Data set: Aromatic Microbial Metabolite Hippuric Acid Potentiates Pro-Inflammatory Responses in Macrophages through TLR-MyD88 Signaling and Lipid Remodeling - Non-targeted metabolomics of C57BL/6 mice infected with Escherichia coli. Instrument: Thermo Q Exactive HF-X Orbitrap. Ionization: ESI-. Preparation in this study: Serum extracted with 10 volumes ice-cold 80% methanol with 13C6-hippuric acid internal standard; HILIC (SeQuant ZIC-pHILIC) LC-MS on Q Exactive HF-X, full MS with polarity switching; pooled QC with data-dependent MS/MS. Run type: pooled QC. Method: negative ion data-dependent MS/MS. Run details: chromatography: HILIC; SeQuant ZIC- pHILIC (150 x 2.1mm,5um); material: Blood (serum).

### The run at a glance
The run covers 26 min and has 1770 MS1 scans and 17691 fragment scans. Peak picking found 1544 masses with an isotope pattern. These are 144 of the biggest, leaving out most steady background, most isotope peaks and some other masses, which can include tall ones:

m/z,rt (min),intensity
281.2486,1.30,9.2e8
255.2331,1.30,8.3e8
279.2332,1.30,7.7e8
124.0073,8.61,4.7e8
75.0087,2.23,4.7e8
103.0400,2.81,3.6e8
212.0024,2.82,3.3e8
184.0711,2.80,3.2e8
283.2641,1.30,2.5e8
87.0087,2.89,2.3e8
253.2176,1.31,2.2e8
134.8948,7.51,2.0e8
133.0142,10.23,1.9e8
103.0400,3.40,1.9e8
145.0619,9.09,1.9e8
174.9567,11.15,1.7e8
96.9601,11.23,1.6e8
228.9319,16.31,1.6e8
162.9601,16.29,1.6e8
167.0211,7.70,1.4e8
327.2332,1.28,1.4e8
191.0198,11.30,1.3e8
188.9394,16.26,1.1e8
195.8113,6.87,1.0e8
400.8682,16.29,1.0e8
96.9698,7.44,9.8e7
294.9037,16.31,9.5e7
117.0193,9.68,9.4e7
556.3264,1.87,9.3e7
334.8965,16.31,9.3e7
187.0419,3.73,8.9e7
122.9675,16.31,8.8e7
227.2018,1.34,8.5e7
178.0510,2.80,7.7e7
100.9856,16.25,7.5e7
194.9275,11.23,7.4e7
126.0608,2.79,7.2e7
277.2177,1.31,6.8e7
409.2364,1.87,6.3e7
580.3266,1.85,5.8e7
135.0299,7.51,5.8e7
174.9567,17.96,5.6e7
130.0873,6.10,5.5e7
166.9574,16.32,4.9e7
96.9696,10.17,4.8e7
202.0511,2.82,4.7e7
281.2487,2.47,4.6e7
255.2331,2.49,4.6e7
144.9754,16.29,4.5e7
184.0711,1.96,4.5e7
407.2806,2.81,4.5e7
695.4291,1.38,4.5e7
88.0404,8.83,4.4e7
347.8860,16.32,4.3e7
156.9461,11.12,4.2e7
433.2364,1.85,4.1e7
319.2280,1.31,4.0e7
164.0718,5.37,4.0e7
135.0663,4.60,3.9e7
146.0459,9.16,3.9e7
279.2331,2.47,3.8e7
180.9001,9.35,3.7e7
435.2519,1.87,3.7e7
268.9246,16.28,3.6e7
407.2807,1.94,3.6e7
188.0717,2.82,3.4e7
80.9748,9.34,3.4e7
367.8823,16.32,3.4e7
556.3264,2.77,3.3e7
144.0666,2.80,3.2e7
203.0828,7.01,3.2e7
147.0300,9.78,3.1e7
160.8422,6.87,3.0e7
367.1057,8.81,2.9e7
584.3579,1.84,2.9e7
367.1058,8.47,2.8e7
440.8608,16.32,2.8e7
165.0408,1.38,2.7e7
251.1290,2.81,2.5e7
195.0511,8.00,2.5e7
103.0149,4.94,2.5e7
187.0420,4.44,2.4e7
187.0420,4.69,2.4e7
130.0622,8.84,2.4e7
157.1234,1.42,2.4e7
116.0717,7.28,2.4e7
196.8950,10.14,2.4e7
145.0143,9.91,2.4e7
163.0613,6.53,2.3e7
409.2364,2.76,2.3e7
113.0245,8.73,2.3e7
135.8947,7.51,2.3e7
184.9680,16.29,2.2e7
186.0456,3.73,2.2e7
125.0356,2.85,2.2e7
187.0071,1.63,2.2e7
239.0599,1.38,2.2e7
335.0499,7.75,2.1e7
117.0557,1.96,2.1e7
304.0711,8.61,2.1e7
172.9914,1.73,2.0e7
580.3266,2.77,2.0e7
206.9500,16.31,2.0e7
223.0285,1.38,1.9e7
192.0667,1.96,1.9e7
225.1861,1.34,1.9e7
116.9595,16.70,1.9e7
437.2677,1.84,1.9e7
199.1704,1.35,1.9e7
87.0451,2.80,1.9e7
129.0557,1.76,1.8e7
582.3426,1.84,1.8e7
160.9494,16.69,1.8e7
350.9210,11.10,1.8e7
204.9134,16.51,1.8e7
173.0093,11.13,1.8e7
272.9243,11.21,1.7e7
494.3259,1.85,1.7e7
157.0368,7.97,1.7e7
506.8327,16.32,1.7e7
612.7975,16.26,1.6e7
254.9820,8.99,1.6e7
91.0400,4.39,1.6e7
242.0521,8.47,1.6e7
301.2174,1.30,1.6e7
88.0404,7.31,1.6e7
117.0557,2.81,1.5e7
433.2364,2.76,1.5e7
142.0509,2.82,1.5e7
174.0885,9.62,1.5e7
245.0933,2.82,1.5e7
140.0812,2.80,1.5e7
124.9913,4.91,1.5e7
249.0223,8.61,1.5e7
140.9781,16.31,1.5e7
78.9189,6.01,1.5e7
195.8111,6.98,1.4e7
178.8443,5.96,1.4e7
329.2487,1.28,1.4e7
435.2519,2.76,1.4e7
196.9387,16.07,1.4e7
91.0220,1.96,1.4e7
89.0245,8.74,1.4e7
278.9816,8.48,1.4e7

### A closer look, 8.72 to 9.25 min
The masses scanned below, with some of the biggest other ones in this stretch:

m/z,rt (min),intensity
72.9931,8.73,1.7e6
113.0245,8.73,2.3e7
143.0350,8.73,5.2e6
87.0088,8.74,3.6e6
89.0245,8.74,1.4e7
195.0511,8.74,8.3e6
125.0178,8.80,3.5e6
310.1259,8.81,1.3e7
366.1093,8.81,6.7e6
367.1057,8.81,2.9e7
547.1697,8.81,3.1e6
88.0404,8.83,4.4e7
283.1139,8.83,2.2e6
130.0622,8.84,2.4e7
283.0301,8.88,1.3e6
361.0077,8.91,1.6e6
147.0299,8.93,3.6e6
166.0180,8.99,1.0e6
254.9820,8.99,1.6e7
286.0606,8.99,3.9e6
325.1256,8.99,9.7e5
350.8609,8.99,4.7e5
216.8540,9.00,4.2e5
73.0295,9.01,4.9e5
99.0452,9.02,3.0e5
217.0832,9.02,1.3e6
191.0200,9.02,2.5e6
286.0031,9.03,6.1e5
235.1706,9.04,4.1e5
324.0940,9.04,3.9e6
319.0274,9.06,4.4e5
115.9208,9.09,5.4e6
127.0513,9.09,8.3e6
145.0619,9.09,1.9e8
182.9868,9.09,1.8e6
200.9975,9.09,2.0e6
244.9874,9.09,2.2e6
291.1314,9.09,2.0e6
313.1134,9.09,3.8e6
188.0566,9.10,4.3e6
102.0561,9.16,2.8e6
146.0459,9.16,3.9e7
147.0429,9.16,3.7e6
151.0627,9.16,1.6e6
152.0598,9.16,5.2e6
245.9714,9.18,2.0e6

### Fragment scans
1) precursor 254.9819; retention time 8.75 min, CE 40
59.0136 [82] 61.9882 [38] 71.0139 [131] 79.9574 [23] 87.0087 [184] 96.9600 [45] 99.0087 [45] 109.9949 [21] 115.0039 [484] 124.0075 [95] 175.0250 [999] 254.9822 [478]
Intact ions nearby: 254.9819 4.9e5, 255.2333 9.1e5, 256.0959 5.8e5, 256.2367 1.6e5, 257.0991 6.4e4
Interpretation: Ion C6H7O9S-, likely [M-H]- of C6H8O9S; structure open.
Peak formulas, by exact mass: 59.0136: C2H3O2- | 71.0139: C3H3O2- | 87.0087: C3H3O3- | 96.9600: HO4S- | 99.0087: C4H3O3- | 115.0039: C4H3O4- | 175.0250: C6H7O6- loss of SO3 | 254.9822: C6H7O9S- (precursor)
Structure candidates for C6H8O9S [M-H]-, most likely first: 0.17 ascorbic acid 2-sulfate, O=C1OC(C(O)CO)C(O)=C1OS(=O)(=O)O | 0.13 Ascorbic acid 3-sulfate, O=C1OC(C(O)CO)C(OS(=O)(=O)O)=C1O | 0.70 other

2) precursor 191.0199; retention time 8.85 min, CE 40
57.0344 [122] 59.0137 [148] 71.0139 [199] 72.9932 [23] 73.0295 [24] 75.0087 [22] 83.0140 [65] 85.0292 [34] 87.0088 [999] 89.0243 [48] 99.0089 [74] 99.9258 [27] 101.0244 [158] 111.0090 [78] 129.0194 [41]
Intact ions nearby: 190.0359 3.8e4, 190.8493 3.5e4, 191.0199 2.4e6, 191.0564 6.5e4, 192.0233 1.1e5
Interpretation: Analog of 2-keto-3-deoxy-d-gluconic acid (O=C(O)C(=O)CC(O)C(O)CO); mass difference +13.9793, +O -H2. Likely C6H8O7, observed as [M-H]-. Likely change: CH2 oxidized to a carbonyl. The formula is firmer than the structure.
Peak formulas, by exact mass: 57.0344: C3H5O- | 59.0137: C2H3O2- | 71.0139: C3H3O2- | 72.9932: C2HO3- | 73.0295: C3H5O2- | 83.0140: C4H3O2- | 85.0292: C4H5O2- | 87.0088: C3H3O3- | 99.0089: C4H3O3- loss of C2H4O4 | 129.0194: C5H5O4- loss of CH2O3

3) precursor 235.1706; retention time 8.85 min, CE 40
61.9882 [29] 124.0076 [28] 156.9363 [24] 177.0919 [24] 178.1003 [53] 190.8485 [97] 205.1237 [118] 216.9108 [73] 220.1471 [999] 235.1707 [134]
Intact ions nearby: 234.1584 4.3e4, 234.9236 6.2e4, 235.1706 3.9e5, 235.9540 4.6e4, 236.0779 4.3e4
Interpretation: Ion C15H23O2-, likely [M-H]- of C15H24O2; structure open. Likely class: Phenols.
Peak formulas, by exact mass: 205.1237: C13H17O2- loss of C2H6 | 220.1471: C14H20O2-• | 235.1707: C15H23O2- (precursor)
Structure candidates for C15H24O2 [M-H]-, most likely first: 0.31 2,6-di-tert-butyl-4-methoxyphenol, COc1cc(C(C)(C)C)c(O)c(C(C)(C)C)c1 | 0.16 2,5-Di-tert-butyl-4-methoxyphenol, COc1cc(C(C)(C)C)c(O)cc1C(C)(C)C | 0.53 other

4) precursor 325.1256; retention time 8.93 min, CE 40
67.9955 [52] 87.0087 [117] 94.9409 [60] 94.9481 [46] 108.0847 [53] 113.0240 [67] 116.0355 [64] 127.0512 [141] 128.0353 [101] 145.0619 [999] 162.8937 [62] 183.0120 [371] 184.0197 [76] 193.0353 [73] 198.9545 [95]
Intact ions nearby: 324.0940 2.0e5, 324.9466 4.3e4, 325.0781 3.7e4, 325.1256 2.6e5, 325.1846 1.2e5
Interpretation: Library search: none. No confident formula. Mass differences fit C6H12O6 to 145.0619.

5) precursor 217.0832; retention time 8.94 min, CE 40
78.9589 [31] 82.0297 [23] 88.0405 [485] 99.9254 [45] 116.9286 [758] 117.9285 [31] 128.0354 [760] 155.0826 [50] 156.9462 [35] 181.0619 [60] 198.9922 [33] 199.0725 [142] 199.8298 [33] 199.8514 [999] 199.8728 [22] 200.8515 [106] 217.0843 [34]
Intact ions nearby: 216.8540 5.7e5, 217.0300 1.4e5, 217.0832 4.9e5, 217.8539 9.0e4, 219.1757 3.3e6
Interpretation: The ion is C8H13N2O5-. The spectrum may be mixed.

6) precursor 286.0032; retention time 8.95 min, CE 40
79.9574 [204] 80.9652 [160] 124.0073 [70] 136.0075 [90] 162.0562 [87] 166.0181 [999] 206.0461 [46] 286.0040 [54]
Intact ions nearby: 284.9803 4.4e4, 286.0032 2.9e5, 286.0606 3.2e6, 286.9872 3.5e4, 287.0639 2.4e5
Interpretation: Ion formula probably C10H8NO7S-. The spectrum may be mixed.

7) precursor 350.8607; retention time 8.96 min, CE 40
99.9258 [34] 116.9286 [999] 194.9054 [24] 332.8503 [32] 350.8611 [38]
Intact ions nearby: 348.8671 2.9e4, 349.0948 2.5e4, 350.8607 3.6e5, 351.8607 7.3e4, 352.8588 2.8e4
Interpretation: Likely inorganic or metal-containing ion.

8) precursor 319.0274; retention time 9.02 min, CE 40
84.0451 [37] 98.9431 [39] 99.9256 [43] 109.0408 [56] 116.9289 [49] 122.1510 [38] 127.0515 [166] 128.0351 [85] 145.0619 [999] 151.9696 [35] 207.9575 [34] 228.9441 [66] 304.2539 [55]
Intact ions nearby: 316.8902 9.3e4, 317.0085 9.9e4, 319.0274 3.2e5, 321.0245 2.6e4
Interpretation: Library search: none. Formula candidates: C10H12ClN4O4S- 0.50.

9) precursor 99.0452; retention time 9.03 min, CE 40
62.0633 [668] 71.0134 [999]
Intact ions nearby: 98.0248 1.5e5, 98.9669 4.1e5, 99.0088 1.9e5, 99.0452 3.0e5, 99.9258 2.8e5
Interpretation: Ion C5H7O2-, likely [M-H]- of C5H8O2; structure open. This scan alone may not settle the call. The spectrum may be mixed.
Peak formulas, by exact mass: 71.0134: C3H3O2- loss of C2H4
Structure candidates for C5H8O2 [M-H]-, most likely first: 0.13 Gamma-Valerolactone, CC1CCC(=O)O1 | 0.87 other

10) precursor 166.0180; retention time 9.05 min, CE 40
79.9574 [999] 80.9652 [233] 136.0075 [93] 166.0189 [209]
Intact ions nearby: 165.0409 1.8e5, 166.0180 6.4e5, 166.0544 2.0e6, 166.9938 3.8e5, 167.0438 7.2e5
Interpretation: [M-H]- of C4H9NO4S; best candidate, uncertain: 2-(2-oxoethylamino)ethanesulfonic acid, O=CCNCCS(=O)(=O)O. Likely class: Organic sulfonic acids and derivatives. The spectrum may be mixed.
Peak formulas, by exact mass: 80.9652: HO3S- loss of C4H7NO | 136.0075: C3H6NO3S- loss of CH2O | 166.0189: C4H8NO4S- (precursor)
Structure candidates for C4H9NO4S [M-H]-, most likely first: 0.60 2-(2-oxoethylamino)ethanesulfonic acid, O=CCNCCS(=O)(=O)O | 0.12 3-amino-4-oxobutane-1-sulfonic acid, NC(C=O)CCS(=O)(=O)O | 0.28 other

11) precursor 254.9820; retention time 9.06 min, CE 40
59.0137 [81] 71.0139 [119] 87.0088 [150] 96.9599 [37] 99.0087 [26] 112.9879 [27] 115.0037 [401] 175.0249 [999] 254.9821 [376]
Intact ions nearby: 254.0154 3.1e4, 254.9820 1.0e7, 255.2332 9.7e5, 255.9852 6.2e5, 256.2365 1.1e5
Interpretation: Ion C6H7O9S-, likely [M-H]- of C6H8O9S; structure open.
Peak formulas, by exact mass: 59.0137: C2H3O2- | 71.0139: C3H3O2- | 87.0088: C3H3O3- | 115.0037: C4H3O4- | 175.0249: C6H7O6- loss of SO3 | 254.9821: C6H7O9S- (precursor)
Structure candidates for C6H8O9S [M-H]-, most likely first: 0.17 ascorbic acid 2-sulfate, O=C1OC(C(O)CO)C(O)=C1OS(=O)(=O)O | 0.13 Ascorbic acid 3-sulfate, O=C1OC(C(O)CO)C(OS(=O)(=O)O)=C1O | 0.70 other

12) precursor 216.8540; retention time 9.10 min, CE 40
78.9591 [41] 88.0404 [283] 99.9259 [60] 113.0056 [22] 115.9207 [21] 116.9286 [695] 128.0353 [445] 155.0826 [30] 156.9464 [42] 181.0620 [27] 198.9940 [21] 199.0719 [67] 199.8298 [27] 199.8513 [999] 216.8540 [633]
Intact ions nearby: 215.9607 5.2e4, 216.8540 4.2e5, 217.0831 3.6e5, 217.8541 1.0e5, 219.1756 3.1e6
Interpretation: Likely inorganic or metal-containing ion.

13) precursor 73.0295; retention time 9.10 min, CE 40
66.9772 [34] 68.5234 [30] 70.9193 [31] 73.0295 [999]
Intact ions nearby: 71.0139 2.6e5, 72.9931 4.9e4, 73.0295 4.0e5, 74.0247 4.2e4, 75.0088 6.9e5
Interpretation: The ion is C3H5O2-. May be an in-source fragment.

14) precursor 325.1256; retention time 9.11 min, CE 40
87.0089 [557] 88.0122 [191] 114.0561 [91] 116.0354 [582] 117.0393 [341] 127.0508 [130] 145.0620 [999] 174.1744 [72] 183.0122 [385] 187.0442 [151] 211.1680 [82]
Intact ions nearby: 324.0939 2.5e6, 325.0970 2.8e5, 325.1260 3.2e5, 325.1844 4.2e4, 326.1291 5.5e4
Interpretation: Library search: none. Formula candidates: C11H21N2O9- 0.47. Mass differences fit C6H12O6 to 145.0620. The spectrum may be mixed.

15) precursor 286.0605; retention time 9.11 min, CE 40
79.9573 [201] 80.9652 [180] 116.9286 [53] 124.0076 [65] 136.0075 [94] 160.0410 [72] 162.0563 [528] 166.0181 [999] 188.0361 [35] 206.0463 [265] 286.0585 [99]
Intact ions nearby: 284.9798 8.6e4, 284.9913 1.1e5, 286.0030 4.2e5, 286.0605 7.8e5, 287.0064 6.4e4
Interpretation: Ion C8H16NO8S-, likely [M-H]- of C8H17NO8S; structure open.
Peak formulas, by exact mass: 80.9652: HO3S- | 124.0076: C2H6NO3S- | 136.0075: C3H6NO3S- | 166.0181: C4H8NO4S- | 286.0585: C8H16NO8S- (precursor)
Structure candidates for C8H17NO8S [M-H]-, most likely first: 0.11 O=S(=O)(O)CCNC1OC(CO)C(O)C(O)C1O | 0.06 O=CC(NCCS(=O)(=O)O)C(O)C(O)C(O)CO (in silico) | 0.04 O=C(CNCCS(=O)(=O)O)C(O)C(O)C(O)CO | 0.79 other

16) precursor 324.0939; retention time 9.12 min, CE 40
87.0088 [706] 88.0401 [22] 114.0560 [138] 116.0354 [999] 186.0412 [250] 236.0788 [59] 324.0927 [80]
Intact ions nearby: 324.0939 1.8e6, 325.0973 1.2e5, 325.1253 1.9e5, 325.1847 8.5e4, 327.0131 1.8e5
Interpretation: Putatively N-Glycolylneuraminic acid (C11H19NO10, [M-H]-): O=C(CO)NC1C(O)CC(O)(C(=O)O)OC1C(O)C(O)CO. Compound class: Organic oxygen compounds / Organooxygen compounds.
Peak formulas, by exact mass: 87.0088: C3H3O3- | 114.0560: C5H8NO2- | 116.0354: C4H6NO3- | 186.0412: C7H8NO5- | 324.0927: C11H18NO10- (precursor)

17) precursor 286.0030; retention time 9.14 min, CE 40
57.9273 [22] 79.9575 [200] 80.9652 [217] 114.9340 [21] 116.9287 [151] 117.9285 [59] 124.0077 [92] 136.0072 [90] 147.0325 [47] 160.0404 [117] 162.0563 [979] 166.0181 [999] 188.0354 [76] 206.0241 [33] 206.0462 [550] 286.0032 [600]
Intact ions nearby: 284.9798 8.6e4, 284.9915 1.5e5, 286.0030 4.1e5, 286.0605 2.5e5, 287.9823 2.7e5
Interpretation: Ion formula probably C10H8NO7S-.
Peak formulas, by exact mass: 80.9652: HO3S- | 160.0404: C9H6NO2- | 162.0563: C9H8NO2- | 188.0354: C10H6NO3- loss of H2O4S | 206.0462: C10H8NO4- loss of SO3 | 286.0032: C10H8NO7S- (precursor)

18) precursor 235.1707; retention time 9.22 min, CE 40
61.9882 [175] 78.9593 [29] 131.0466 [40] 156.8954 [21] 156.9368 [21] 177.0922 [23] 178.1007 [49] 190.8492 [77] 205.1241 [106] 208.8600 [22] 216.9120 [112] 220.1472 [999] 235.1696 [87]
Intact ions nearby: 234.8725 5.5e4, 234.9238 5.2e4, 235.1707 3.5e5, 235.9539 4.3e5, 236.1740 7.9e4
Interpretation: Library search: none. Formula candidates: C15H23O2- 0.29.

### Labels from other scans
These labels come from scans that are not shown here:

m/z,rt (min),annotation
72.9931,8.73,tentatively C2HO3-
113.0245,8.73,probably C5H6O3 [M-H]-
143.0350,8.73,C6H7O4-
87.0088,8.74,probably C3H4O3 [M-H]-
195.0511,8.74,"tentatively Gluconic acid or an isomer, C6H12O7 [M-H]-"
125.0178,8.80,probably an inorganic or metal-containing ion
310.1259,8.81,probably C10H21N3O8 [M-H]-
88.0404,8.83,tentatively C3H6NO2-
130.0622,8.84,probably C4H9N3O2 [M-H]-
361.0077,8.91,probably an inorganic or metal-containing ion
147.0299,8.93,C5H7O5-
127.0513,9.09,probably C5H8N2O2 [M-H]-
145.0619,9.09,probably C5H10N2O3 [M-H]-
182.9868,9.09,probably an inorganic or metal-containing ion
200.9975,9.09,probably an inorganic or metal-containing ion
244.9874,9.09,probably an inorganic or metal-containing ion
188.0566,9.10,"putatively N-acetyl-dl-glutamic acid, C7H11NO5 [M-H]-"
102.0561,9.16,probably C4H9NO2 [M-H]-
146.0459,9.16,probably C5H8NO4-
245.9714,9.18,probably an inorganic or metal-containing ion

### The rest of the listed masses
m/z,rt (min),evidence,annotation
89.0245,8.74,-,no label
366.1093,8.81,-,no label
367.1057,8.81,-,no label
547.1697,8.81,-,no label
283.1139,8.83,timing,probably [2M+Na-2H]- of the molecule that gives 130.0622 (C4H9N3O2)
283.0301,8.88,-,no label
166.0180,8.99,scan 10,"tentatively 2-(2-oxoethylamino)ethanesulfonic acid, C4H9NO4S [M-H]- (the spectrum may be mixed)"
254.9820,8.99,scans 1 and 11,probably C6H8O9S [M-H]-
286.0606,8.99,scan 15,probably C8H17NO8S [M-H]-
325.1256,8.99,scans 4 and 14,no label
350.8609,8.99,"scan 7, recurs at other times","probably an inorganic or metal-containing ion (perhaps background, or a peak's tail)"
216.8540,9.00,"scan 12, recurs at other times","probably an inorganic or metal-containing ion (perhaps background, or a peak's tail)"
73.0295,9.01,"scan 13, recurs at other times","probably C3H5O2- (perhaps background, or a peak's tail)"
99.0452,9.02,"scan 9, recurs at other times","probably C5H8O2 [M-H]- (the spectrum may be mixed) (perhaps background, or a peak's tail)"
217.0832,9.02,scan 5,probably C8H13N2O5- (the spectrum may be mixed)
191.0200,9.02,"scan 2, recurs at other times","probably C6H8O7 [M-H]- (perhaps background, or a peak's tail)"
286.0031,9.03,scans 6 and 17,tentatively C10H8NO7S- (the spectrum may be mixed)
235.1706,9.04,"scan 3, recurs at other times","probably C15H24O2 [M-H]- (perhaps background, or a peak's tail)"
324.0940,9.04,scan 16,"putatively N-Glycolylneuraminic acid, C11H19NO10 [M-H]-"
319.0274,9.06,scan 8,no label
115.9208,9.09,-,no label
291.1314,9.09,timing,probably [2M-H]- of the molecule that gives 145.0619 (C5H10N2O3)
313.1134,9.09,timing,probably [2M+Na-2H]- of the molecule that gives 145.0619 (C5H10N2O3)
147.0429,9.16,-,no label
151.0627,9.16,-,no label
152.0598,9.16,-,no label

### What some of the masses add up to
- At 8.84 min, 2 masses probably come from one molecule, C4H9N3O2: 130.0622 [M-H]- and 283.1139 [2M+Na-2H]-.
- At 9.09 min, 3 masses probably come from one molecule, C5H10N2O3: 145.0619 [M-H]-, 291.1314 [2M-H]- and 313.1134 [2M+Na-2H]-.